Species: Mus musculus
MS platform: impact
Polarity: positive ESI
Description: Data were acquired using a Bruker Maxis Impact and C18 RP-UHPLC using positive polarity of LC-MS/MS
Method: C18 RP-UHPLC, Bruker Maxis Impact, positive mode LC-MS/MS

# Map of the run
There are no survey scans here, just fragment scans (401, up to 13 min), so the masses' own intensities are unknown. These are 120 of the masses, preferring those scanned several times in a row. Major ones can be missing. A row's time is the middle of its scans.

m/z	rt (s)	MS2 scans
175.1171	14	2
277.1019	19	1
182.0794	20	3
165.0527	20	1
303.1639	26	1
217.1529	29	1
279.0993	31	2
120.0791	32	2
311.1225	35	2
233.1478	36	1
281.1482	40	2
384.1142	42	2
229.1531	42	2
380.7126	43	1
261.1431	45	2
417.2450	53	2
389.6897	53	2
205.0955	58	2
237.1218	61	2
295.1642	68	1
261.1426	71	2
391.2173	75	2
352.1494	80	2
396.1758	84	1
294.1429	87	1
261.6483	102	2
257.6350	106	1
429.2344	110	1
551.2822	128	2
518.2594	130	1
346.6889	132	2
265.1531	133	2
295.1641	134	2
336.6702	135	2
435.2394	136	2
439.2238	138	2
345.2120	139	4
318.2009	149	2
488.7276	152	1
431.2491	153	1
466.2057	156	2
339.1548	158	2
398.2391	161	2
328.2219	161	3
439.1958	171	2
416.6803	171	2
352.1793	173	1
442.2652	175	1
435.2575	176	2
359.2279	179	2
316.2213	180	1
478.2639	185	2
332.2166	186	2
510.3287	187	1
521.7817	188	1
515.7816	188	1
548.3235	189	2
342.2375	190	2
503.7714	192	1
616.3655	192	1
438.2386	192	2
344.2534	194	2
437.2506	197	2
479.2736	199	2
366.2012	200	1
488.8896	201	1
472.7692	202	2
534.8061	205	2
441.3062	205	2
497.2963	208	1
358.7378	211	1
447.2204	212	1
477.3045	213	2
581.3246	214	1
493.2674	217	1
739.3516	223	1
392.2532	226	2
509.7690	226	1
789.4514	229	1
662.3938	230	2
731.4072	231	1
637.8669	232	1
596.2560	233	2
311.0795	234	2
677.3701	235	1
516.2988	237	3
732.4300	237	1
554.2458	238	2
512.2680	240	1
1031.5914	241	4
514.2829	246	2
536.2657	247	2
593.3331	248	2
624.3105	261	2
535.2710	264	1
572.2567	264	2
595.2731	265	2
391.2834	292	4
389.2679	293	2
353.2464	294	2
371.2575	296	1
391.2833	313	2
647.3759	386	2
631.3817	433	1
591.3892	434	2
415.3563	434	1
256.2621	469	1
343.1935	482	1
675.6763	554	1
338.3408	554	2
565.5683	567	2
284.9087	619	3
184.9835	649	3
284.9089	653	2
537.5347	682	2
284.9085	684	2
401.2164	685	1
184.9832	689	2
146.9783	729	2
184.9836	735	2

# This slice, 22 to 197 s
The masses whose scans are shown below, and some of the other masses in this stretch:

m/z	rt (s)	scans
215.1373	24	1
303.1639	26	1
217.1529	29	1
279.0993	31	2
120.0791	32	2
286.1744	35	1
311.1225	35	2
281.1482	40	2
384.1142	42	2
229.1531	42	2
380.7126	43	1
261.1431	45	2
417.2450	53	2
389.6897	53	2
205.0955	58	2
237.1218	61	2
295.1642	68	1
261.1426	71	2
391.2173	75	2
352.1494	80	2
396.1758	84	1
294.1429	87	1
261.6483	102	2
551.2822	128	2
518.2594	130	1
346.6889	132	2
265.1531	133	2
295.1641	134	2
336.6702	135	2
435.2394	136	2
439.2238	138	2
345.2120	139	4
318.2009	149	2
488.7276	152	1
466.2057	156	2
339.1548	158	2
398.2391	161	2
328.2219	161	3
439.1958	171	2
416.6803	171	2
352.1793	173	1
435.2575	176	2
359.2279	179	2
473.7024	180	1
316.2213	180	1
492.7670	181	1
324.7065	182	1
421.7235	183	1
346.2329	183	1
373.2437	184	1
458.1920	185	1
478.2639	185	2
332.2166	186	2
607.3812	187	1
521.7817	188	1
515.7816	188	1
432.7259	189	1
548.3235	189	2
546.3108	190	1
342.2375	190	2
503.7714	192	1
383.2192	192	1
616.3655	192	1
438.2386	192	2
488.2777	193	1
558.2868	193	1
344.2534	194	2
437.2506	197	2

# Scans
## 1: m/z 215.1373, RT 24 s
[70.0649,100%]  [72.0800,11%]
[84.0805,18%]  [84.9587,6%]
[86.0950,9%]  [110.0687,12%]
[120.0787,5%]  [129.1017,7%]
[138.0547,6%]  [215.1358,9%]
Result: C10H19N2O3+; most likely C10H18N2O3 as [M+H]+. No structure assigned.
Peak assignments: 215.1358 = precursor; 138.0547 = C7H8NO2+; 129.1017 = C6H13N2O+ loss of C4H6O2; 86.0950 = C5H12N+; 84.0805 = C5H10N+; 72.0800 = C4H10N+; 70.0649 = C4H8N+
Chance of each structure for C10H18N2O3 [M+H]+: 24% H-Pro-Val-OH, CC(C)C(NC(=O)C1CCCN1)C(=O)O; 76% not listed

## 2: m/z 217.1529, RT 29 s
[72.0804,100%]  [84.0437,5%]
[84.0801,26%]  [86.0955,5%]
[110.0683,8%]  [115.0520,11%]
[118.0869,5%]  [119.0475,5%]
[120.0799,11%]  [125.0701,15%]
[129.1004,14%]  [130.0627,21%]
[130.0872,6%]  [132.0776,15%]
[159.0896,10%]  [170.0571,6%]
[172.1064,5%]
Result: C10H21N2O3+; most likely C10H20N2O3 as [M+H]+. No structure assigned.
Peak assignments: 129.1004 = C6H13N2O+ loss of C4H8O2; 119.0475 = C8H7O+; 115.0520 = C9H7+; 86.0955 = C5H12N+; 84.0801 = C5H10N+; 84.0437 = C4H6NO+; 72.0804 = C4H10N+

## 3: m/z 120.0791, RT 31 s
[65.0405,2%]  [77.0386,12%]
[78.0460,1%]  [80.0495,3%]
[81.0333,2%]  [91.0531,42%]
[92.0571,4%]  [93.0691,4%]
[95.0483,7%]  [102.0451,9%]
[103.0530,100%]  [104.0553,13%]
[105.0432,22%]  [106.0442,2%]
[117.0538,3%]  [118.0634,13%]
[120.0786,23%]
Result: Composition C8H10N+; not identified further. Possibly formed in the source.
Peak assignments: 103.0530 = C8H7+ loss of NH3; 93.0691 = C7H9+ loss of HCN; 91.0531 = C7H7+ loss of CH3N; 77.0386 = C6H5+ loss of C2H5N

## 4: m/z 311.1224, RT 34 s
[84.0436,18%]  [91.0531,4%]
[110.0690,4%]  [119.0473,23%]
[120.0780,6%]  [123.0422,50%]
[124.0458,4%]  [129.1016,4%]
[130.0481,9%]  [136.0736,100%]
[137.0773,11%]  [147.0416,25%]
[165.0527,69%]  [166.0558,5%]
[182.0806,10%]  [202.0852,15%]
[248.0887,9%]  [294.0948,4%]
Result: C14H18N2O6, seen as [M+H]+. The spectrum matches Glutamyltyrosine, NC(CCC(=O)NC(Cc1ccc(O)cc1)C(=O)O)C(=O)O (MSI level 2).
Peak assignments: 294.0948 = C14H16NO6+ loss of NH3; 248.0887 = C13H14NO4+ loss of CH5NO2; 202.0852 = C12H12NO2+; 182.0806 = C9H12NO3+; 165.0527 = C9H9O3+; 147.0416 = C9H7O2+; 130.0481 = C5H8NO3+; 123.0422 = C7H7O2+; 119.0473 = C8H7O+; 91.0531 = C7H7+ benzyl/tropylium; 84.0436 = C4H6NO+

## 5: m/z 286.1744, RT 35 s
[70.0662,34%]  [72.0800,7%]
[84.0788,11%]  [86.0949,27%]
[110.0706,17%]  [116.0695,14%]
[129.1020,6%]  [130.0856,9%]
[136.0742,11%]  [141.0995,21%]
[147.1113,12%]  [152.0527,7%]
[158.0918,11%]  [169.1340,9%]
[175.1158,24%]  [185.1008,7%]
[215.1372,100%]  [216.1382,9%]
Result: C13H24N3O4+; most likely C13H23N3O4 as [M+H]+. No structure assigned.
Peak assignments: 215.1372 = C10H19N2O3+ loss of C3H5NO; 158.0918 = C6H12N3O2+; 147.1113 = C6H15N2O2+; 141.0995 = C7H13N2O+; 130.0856 = C6H12NO2+; 129.1020 = C6H13N2O+; 116.0695 = C5H10NO2+; 110.0706 = C5H8N3+; 86.0949 = C5H12N+; 84.0788 = C5H10N+; 72.0800 = C4H10N+
Chance of each structure for C13H23N3O4 [M+H]+: 27% Ala-Pro-Val, CC(N)C(=O)N1CCCC1C(=O)NC(C(=O)O)C(C)C; 73% not listed

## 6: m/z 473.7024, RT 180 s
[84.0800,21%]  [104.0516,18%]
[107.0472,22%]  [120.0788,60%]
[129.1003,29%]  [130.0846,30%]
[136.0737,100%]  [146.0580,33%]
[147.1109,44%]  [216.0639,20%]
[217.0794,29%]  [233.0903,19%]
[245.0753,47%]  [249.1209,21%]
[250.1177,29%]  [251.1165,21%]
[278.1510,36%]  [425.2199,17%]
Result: By mass alone: 84.0800 C5H10N+. Commonly read as 84.0800 (lysine or pipecolate immonium), though other structures fit.

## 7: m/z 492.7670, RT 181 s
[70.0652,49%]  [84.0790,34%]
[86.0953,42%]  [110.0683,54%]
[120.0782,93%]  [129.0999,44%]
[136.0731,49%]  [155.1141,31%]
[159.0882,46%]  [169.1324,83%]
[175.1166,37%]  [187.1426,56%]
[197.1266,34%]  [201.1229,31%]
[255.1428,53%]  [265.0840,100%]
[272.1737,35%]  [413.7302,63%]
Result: By mass alone: 86.0953 C5H12N+, 84.0790 C5H10N+, 70.0652 C4H8N+. Commonly read as 86.0953 (leucine or isoleucine immonium), 84.0790 (lysine or pipecolate immonium), 70.0652 (proline immonium), though other structures fit.

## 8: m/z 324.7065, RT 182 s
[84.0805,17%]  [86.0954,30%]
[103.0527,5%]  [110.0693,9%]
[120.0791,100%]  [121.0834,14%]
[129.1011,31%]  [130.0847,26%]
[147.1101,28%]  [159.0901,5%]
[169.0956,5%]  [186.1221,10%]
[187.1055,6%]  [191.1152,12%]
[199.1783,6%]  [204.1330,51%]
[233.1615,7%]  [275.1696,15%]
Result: By mass alone: 86.0954 C5H12N+, 84.0805 C5H10N+. Commonly read as 86.0954 (leucine or isoleucine immonium), 84.0805 (lysine or pipecolate immonium), though other structures fit.

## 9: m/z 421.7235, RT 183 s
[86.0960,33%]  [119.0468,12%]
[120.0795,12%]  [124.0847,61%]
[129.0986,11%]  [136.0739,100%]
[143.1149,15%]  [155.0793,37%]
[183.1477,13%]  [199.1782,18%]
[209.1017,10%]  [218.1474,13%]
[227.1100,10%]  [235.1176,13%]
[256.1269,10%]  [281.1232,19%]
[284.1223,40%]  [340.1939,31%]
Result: By mass alone: 86.0960 C5H12N+. Commonly read as 86.0960 (leucine or isoleucine immonium), though other structures fit.

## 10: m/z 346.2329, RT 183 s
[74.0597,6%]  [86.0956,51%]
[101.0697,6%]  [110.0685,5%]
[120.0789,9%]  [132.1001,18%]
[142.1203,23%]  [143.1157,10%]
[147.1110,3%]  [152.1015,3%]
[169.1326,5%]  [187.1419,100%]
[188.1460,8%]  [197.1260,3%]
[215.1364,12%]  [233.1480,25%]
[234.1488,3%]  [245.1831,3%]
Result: C16H32N3O5+; most likely C16H31N3O5 as [M+H]+. No structure assigned. Class: Polypeptides.
Peak assignments: 233.1480 = C10H21N2O4+; 215.1364 = C10H19N2O3+; 187.1419 = C9H19N2O2+; 169.1326 = C9H17N2O+; 143.1157 = C7H15N2O+; 142.1203 = C8H16NO+; 132.1001 = C6H14NO2+; 110.0685 = C5H8N3+; 101.0697 = C4H9N2O+; 86.0956 = C5H12N+; 74.0597 = C3H8NO+
Chance of each structure for C16H31N3O5 [M+H]+: 10% Thr-Ile-Leu, CCC(C)C(NC(=O)C(N)C(C)O)C(=O)NC(CC(C)C)C(=O)O; 8% Thr-Ile-Ile, CCC(C)C(NC(=O)C(NC(=O)C(N)C(C)O)C(C)CC)C(=O)O; 5% Thr-Leu-Ile, CCC(C)C(NC(=O)C(CC(C)C)NC(=O)C(N)C(C)O)C(=O)O; 4% Thr-Leu-Leu, CC(C)CC(NC(=O)C(CC(C)C)NC(=O)C(N)C(C)O)C(=O)O; 73% not listed

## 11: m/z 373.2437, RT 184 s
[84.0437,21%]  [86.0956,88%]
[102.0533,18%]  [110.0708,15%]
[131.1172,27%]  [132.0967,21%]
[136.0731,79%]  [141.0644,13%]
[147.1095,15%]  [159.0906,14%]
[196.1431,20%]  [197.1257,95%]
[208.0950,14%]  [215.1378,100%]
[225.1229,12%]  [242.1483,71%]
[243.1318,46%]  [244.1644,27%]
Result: C17H33N4O5+; most likely C17H32N4O5 as [M+H]+. No structure assigned. A better scan would help confirm this.
Peak assignments: 243.1318 = C11H19N2O4+; 242.1483 = C11H20N3O3+; 215.1378 = C10H19N2O3+; 197.1257 = C10H17N2O2+; 196.1431 = C10H18N3O+; 159.0906 = C10H11N2+; 141.0644 = C6H9N2O2+; 131.1172 = C6H15N2O+; 110.0708 = C5H8N3+; 102.0533 = C4H8NO2+; 86.0956 = C5H12N+; 84.0437 = C4H6NO+

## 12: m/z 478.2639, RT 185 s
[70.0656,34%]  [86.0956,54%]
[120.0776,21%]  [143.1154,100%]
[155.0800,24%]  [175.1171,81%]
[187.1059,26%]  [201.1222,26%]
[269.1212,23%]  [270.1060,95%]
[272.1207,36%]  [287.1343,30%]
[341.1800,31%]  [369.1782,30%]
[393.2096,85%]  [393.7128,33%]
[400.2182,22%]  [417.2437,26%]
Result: C23H36N5O6+; most likely C23H35N5O6 as [M+H]+. No structure assigned. A better scan would help confirm this.
Peak assignments: 417.2437 = C22H33N4O4+ loss of CH3NO2; 393.2096 = C19H29N4O5+ loss of C4H7NO; 369.1782 = C21H25N2O4+; 272.1207 = C11H18N3O5+; 270.1060 = C11H16N3O5+; 269.1212 = C11H17N4O4+; 201.1222 = C9H17N2O3+; 187.1059 = C8H15N2O3+; 175.1171 = C6H15N4O2+; 155.0800 = C7H11N2O2+; 143.1154 = C7H15N2O+; 86.0956 = C5H12N+; 70.0656 = C4H8N+
Chance of each structure for C23H35N5O6 [M+H]+: 11% CC(C)CC(NC(=O)C(CCC(N)=O)NC(=O)C(C)NC(=O)C(N)Cc1ccccc1)C(=O)O (in silico); 89% not listed

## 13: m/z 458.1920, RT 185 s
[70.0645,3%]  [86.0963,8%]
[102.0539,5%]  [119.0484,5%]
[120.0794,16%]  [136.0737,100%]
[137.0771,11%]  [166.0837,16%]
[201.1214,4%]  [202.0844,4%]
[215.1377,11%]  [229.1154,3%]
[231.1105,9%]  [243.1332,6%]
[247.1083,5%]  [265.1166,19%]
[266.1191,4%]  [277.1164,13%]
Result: [M+H]+ of C23H27N3O7; a weak lead is Tyr-Glu-Phe, NC(Cc1ccc(O)cc1)C(=O)NC(CCC(=O)O)C(=O)NC(Cc1ccccc1)C(=O)O or something close to it.
Peak assignments: 277.1164 = C14H17N2O4+; 265.1166 = C13H17N2O4+; 247.1083 = C18H15O+; 231.1105 = C13H15N2O2+; 215.1377 = C10H19N2O3+; 166.0837 = C9H12NO2+; 119.0484 = C8H7O+; 102.0539 = C4H8NO2+; 86.0963 = C5H12N+

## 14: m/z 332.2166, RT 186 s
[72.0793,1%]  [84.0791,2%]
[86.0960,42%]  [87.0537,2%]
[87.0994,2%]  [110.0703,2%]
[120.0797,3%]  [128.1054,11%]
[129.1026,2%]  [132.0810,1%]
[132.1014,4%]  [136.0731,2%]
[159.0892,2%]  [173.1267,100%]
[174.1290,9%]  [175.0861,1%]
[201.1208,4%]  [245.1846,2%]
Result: C15H30N3O5+; most likely C15H29N3O5 as [M+H]+. No structure assigned. Class: Carboxylic acids and derivatives.
Peak assignments: 201.1208 = C9H17N2O3+; 173.1267 = C8H17N2O2+; 132.1014 = C6H14NO2+; 128.1054 = C7H14NO+; 86.0960 = C5H12N+
Chance of each structure for C15H29N3O5 [M+H]+: 16% Ser-Ile-Ile, CCC(C)C(NC(=O)C(NC(=O)C(N)CO)C(C)CC)C(=O)O; 10% Ser-Ile-Leu, CCC(C)C(NC(=O)C(N)CO)C(=O)NC(CC(C)C)C(=O)O; 4% Ser-Leu-Leu, CC(C)CC(NC(=O)C(CC(C)C)NC(=O)C(N)CO)C(=O)O; 4% Ser-Leu-Ile, CCC(C)C(NC(=O)C(CC(C)C)NC(=O)C(N)CO)C(=O)O; 66% not listed

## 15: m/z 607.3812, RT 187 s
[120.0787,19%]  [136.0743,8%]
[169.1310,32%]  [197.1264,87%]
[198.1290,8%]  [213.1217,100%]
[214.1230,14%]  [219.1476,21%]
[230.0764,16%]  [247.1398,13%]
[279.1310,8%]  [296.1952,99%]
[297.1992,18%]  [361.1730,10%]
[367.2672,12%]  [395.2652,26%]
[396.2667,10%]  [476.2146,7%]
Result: [M+H]+ of C30H50N6O7; a weak lead is CC(C)C(NC(=O)C1CCCN1)C(=O)NC(C(=O)NC(C(=O)N1CCCC1C(=O)N1CCCC1C(=O)O)C(C)C)C(C)C or something close to it. Class: Polypeptides.
Peak assignments: 361.1730 = C19H25N2O5+; 219.1476 = C13H19N2O+; 213.1217 = C10H17N2O3+; 197.1264 = C10H17N2O2+; 169.1310 = C9H17N2O+

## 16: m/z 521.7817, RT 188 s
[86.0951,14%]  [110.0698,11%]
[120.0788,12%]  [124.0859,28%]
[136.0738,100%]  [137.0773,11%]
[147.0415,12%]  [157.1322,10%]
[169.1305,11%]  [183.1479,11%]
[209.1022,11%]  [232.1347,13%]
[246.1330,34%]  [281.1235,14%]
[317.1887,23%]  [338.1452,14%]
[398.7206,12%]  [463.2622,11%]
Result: By mass alone: 86.0951 C5H12N+.

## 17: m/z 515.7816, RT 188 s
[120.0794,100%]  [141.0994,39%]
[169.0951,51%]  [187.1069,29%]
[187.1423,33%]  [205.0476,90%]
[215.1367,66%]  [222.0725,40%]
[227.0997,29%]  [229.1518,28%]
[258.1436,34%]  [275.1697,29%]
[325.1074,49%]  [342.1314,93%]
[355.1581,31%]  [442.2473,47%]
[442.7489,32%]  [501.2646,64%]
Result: No annotation.

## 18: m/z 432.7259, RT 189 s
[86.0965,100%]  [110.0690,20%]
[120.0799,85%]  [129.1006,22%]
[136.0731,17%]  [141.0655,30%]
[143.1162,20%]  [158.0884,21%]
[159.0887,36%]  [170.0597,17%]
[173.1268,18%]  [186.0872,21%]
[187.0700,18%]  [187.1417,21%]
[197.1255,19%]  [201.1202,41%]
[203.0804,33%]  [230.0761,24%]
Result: By mass alone: 86.0965 C5H12N+. Commonly read as 86.0965 (leucine or isoleucine immonium), though other structures fit.

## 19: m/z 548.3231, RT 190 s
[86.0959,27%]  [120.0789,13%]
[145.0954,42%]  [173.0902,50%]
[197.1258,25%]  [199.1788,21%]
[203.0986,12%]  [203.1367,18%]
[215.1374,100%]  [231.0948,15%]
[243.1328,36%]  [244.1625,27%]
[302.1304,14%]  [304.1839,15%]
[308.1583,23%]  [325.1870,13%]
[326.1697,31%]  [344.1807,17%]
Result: By mass alone: 86.0959 C5H12N+. Commonly read as 86.0959 (leucine or isoleucine immonium), though other structures fit.

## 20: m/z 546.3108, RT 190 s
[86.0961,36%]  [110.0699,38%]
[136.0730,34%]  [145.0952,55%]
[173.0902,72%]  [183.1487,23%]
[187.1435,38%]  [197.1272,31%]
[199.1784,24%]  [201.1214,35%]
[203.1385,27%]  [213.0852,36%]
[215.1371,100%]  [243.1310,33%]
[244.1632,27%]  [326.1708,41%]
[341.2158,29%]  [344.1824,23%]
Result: Ion formula probably C24H44N5O9+. The call may need more than this one scan.
Peak assignments: 326.1708 = C15H24N3O5+; 244.1632 = C11H22N3O3+; 243.1310 = C11H19N2O4+; 215.1371 = C10H19N2O3+; 213.0852 = C9H13N2O4+; 203.1385 = C9H19N2O3+; 201.1214 = C9H17N2O3+; 199.1784 = C11H23N2O+; 197.1272 = C10H17N2O2+; 187.1435 = C9H19N2O2+; 183.1487 = C10H19N2O+; 173.0902 = C7H13N2O3+; 145.0952 = C6H13N2O2+; 110.0699 = C5H8N3+; 86.0961 = C5H12N+

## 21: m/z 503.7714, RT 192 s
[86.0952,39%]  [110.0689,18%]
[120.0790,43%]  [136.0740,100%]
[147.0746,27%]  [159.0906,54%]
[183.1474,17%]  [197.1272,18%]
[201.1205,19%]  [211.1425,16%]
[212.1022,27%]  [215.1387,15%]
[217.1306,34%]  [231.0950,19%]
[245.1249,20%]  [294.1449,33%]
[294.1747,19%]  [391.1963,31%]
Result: By mass alone: 86.0952 C5H12N+. Commonly read as 86.0952 (leucine or isoleucine immonium), though other structures fit.

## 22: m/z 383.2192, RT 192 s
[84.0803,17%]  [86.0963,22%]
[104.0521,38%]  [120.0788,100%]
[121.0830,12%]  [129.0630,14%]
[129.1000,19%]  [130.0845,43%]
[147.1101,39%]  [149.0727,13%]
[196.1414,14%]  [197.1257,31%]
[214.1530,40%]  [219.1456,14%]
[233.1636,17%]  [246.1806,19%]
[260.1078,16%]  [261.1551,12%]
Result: By mass alone: 147.1101 C6H15N2O2+, 86.0963 C5H12N+, 84.0803 C5H10N+. Commonly read as 86.0963 (leucine or isoleucine immonium), 84.0803 (lysine or pipecolate immonium), though other structures fit.

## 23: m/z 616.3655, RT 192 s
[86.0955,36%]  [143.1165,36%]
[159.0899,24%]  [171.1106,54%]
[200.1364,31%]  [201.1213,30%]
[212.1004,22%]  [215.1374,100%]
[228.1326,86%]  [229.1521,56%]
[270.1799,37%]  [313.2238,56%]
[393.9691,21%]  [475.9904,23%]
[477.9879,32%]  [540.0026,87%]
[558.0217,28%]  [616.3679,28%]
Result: Ion formula probably C27H50N7O9+. This ion alone may not settle the call.
Peak assignments: 313.2238 = C20H29N2O+; 229.1521 = C11H21N2O3+; 228.1326 = C10H18N3O3+; 215.1374 = C10H19N2O3+; 212.1004 = C9H14N3O3+; 201.1213 = C9H17N2O3+; 200.1364 = C9H18N3O2+; 171.1106 = C8H15N2O2+; 159.0899 = C10H11N2+; 143.1165 = C7H15N2O+; 86.0955 = C5H12N+

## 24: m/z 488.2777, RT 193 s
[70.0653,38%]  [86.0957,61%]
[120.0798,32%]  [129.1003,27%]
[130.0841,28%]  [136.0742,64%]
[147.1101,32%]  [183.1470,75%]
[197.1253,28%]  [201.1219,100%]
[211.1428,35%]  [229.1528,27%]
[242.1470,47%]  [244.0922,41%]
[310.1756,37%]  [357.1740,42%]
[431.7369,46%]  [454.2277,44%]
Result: By mass alone: 147.1101 C6H15N2O2+, 86.0957 C5H12N+, 70.0653 C4H8N+. Commonly read as 86.0957 (leucine or isoleucine immonium), 70.0653 (proline immonium), though other structures fit.

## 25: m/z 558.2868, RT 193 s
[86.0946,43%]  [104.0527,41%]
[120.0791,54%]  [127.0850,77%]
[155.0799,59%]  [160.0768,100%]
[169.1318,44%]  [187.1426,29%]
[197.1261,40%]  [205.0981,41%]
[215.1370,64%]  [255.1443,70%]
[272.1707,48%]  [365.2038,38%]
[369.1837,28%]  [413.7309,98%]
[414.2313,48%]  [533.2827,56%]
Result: Ion formula probably C22H49KNO12+. This ion alone may not settle the call.

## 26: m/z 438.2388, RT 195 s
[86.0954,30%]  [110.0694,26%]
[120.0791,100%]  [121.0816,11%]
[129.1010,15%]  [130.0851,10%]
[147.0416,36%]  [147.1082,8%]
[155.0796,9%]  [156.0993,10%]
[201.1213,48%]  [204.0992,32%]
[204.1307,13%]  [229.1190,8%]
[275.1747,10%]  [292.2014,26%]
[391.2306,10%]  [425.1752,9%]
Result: By mass alone: 86.0954 C5H12N+. Commonly read as 86.0954 (leucine or isoleucine immonium), though other structures fit. Ranked ion formulas (unconfirmed): C25H32N3O4+ 0.15.

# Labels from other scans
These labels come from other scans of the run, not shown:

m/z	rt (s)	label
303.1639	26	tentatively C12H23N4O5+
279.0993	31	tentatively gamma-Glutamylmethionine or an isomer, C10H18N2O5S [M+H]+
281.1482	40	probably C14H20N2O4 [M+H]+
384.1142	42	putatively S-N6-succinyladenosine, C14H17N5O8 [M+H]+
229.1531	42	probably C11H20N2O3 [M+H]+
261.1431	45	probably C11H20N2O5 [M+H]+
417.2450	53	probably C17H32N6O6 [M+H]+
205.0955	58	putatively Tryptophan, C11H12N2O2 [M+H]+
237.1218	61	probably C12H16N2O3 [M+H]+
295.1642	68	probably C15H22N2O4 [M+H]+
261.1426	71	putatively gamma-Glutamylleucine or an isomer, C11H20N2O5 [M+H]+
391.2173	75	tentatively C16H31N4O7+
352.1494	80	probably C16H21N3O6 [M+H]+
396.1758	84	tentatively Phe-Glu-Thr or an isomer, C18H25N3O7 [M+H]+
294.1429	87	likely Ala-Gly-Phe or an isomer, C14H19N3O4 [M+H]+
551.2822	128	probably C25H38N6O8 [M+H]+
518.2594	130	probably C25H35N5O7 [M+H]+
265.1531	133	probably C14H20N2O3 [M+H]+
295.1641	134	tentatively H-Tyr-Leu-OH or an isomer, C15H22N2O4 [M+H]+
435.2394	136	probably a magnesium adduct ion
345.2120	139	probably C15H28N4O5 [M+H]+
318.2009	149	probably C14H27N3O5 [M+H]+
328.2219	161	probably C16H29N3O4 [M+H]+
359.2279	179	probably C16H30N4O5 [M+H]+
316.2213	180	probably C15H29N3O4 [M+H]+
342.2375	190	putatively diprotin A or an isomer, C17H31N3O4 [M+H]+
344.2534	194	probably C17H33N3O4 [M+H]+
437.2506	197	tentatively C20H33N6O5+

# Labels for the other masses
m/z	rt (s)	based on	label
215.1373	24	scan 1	probably C10H18N2O3 [M+H]+
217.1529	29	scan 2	probably C10H20N2O3 [M+H]+
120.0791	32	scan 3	C8H10N+
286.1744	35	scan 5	probably C13H23N3O4 [M+H]+
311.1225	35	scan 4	putatively Glutamyltyrosine, C14H18N2O6 [M+H]+
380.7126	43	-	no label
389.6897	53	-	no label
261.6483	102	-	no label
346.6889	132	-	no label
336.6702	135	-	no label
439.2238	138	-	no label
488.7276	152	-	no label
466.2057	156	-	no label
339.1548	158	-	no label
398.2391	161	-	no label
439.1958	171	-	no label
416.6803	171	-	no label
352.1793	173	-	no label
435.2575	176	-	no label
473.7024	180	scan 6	no label
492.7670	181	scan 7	no label
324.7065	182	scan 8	no label
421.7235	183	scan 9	no label
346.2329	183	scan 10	probably C16H31N3O5 [M+H]+
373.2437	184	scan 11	probably C17H32N4O5 [M+H]+
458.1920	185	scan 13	tentatively Tyr-Glu-Phe or an isomer, C23H27N3O7 [M+H]+
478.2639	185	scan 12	probably C23H35N5O6 [M+H]+
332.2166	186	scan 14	probably C15H29N3O5 [M+H]+
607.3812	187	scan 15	tentatively CC(C)C(NC(=O)C1CCCN1)C(=O)NC(C(=O)NC(C(=O)N1CCCC1C(=O)N1CCCC1C(=O)O)C(C)C)C(C)C or an isomer, C30H50N6O7 [M+H]+
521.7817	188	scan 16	no label
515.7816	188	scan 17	no label
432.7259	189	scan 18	no label
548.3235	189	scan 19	no label
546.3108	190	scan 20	tentatively C24H44N5O9+
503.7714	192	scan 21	no label
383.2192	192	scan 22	no label
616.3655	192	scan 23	tentatively C27H50N7O9+
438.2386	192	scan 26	no label
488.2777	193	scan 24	no label
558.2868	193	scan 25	tentatively C22H49KNO12+